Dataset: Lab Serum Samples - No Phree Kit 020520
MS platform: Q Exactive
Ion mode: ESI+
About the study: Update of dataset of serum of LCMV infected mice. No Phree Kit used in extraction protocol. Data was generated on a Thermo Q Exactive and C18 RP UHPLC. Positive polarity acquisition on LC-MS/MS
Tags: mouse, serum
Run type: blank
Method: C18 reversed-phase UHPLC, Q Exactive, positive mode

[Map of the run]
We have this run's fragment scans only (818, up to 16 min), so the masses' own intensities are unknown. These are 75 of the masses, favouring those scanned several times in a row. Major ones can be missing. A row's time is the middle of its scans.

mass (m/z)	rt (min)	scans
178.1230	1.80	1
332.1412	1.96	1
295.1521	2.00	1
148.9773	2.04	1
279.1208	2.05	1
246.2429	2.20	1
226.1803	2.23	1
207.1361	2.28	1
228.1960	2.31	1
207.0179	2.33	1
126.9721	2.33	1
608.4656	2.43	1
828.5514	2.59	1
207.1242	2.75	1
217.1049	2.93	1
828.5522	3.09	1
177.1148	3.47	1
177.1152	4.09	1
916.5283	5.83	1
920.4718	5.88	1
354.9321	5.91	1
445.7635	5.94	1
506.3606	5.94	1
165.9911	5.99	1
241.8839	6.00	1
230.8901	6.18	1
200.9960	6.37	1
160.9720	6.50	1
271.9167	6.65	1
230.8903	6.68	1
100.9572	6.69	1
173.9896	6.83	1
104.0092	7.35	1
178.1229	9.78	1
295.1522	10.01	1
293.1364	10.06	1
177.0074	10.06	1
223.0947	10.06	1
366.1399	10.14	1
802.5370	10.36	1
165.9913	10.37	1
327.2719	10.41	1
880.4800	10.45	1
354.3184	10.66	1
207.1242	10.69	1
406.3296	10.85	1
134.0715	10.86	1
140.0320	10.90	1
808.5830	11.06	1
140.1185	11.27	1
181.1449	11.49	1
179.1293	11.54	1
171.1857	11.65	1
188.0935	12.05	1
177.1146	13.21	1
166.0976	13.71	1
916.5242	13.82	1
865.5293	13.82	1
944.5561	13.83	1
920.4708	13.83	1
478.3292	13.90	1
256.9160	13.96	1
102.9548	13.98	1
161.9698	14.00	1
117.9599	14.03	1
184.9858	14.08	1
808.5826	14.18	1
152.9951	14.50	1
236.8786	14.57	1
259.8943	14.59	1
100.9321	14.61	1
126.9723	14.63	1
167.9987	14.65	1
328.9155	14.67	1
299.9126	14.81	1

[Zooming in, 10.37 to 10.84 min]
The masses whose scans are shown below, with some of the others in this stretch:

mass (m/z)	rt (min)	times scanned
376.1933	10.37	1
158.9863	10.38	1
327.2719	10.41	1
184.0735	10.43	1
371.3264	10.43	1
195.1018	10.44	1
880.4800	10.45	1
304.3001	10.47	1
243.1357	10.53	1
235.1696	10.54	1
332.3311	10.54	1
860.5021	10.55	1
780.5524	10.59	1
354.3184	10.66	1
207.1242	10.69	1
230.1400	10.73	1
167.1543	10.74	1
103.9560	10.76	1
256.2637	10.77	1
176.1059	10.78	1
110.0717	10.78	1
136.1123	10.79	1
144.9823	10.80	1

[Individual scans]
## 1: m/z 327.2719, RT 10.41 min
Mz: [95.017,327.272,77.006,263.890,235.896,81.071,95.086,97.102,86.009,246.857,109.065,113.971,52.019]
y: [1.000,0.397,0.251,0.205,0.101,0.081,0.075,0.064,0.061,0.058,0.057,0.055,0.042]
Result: Fragments with one fitting formula: 109.065 C7H9O+, 97.102 C7H13+, 95.086 C7H11+, 81.071 C6H9+.

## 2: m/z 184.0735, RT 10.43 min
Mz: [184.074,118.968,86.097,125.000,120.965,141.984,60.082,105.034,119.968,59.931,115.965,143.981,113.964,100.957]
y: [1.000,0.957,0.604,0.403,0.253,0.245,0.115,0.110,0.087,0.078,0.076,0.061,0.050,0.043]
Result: Ion formula C5H15NO4P+; adduct and structure open.

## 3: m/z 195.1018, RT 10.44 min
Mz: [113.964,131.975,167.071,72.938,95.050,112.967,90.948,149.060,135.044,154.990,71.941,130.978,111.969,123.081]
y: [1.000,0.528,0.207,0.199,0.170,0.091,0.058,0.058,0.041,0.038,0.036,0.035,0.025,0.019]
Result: Ion formula probably C11H15O3+. Some main peaks are unassigned, so the spectrum may be mixed.

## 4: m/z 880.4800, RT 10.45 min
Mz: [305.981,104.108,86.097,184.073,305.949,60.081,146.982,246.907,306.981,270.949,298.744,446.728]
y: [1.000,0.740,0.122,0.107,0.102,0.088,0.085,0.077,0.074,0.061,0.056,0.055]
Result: Fragments with one fitting formula: 104.108 C5H14NO+, 86.097 C5H12N+, 60.081 C3H10N+. Commonly read as 104.108 (choline), though other structures fit.

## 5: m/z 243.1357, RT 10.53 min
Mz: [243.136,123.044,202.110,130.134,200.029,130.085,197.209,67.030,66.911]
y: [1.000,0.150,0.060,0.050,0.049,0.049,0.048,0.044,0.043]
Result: Ion formula probably C14H20NaO2+.

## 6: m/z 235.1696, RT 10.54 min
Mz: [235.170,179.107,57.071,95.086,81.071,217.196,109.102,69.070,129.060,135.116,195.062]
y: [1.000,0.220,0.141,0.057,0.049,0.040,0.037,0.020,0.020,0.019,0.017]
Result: [M+H]+ of C15H22O2; a weak lead is 3,5-Ditert-butyl-4-hydroxybenzaldehyde, CC(C)(C)c1cc(C=O)cc(C(C)(C)C)c1O or something close to it. Estimated probability 0.55.
Fragment ions: 57.071 C4H9+; 69.070 C5H9+; 81.071 C6H9+; 95.086 C7H11+; 109.102 C8H13+; 179.107 C11H15O2+ (loss of C4H8); 235.170 C15H23O2+ precursor
Ranked candidates for C15H22O2 [M+H]+: 3,5-Ditert-butyl-4-hydroxybenzaldehyde, CC(C)(C)c1cc(C=O)cc(C(C)(C)C)c1O: 48%; 3,5-Di-tert-butylsalicylaldehyde, CC(C)(C)c1cc(C=O)c(O)c(C(C)(C)C)c1: 6%; none of these: 46%

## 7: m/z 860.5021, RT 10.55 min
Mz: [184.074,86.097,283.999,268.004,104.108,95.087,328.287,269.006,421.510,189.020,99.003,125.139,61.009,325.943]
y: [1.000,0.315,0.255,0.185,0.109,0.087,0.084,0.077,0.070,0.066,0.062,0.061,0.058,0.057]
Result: Fragments with one fitting formula: 104.108 C5H14NO+, 86.097 C5H12N+.

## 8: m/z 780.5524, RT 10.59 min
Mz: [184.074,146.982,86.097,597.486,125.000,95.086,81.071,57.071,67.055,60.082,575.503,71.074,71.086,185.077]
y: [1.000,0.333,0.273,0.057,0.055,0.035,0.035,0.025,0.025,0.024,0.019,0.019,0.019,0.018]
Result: Probably PC 36:5, C44H78NO8P, as [M+H]+. Estimated probability 0.82.
Fragment ions: 86.097 C5H12N+; 125.000 C2H6O4P+; 184.074 C5H15NO4P+

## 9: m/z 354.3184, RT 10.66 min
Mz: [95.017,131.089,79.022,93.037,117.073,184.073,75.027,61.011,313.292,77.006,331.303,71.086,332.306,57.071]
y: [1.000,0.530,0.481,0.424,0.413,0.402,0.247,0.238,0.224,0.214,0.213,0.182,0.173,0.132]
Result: Fragments with one fitting formula: 71.086 C5H11+, 57.071 C4H9+.

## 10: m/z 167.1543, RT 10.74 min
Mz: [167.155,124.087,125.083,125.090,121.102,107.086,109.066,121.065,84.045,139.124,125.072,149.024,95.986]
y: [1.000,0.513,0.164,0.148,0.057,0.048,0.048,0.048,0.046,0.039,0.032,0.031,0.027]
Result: Fragments with one fitting formula: 139.124 C8H15N2+, 121.102 C9H13+, 107.086 C8H11+.

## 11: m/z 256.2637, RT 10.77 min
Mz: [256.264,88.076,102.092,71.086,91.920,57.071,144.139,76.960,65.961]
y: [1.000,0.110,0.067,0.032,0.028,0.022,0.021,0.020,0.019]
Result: [M+H]+ of C16H33NO; a weak lead is 4-Dodecylmorpholine, CCCCCCCCCCCCN1CCOCC1 or something close to it. Estimated probability 0.55.
Fragment ions: 57.071 C4H9+; 71.086 C5H11+; 88.076 C4H10NO+; 102.092 C5H12NO+; 144.139 C8H18NO+; 256.264 C16H34NO+ precursor

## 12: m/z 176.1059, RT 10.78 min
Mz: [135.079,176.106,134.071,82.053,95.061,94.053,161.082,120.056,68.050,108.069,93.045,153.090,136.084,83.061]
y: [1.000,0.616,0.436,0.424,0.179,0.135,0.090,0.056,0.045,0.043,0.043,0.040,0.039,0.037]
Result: Fragments with one fitting formula: 134.071 C7H8N3+, 120.056 C6H6N3+.

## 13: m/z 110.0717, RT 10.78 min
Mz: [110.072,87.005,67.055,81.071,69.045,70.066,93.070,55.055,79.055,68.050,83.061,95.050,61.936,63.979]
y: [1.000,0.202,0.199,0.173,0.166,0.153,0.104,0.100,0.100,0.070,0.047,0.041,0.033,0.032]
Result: Ion formula C5H8N3+; adduct and structure open.

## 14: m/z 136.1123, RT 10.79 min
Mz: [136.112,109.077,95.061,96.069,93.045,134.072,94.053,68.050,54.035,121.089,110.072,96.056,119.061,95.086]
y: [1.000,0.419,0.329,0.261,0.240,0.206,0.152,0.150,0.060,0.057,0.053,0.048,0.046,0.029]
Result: Ion formula probably C9H14N+.

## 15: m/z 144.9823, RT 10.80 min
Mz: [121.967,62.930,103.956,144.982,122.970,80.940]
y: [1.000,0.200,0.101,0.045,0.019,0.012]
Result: Likely inorganic or metal-containing ion. Estimated probability 0.80.

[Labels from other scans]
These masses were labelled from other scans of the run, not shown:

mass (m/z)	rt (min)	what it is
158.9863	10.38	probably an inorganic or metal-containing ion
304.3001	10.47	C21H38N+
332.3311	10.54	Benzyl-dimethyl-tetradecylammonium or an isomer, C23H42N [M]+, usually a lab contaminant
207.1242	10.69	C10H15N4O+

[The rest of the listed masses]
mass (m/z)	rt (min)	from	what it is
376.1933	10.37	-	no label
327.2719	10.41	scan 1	no label
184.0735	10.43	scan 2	probably C5H15NO4P+
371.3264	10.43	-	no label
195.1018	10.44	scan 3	tentatively C11H15O3+ (the spectrum may be mixed)
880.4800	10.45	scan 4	no label
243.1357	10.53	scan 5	tentatively C14H20NaO2+
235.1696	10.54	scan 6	tentatively 3,5-Ditert-butyl-4-hydroxybenzaldehyde or an isomer, C15H22O2 [M+H]+, usually a lab contaminant
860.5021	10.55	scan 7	no label
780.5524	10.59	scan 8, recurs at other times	likely PC 36:5, C44H78NO8P [M+H]+ (perhaps background, or a peak's tail)
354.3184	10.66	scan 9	no label
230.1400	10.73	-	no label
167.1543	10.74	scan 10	no label
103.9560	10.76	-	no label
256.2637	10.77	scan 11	tentatively 4-Dodecylmorpholine or an isomer, C16H33NO [M+H]+, usually a lab contaminant
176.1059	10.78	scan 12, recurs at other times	no label (perhaps background, or a peak's tail)
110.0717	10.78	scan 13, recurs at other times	probably C5H8N3+ (perhaps background, or a peak's tail)
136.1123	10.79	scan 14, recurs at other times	tentatively C9H14N+ (perhaps background, or a peak's tail)
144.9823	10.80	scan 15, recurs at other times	probably an inorganic or metal-containing ion (perhaps background, or a peak's tail)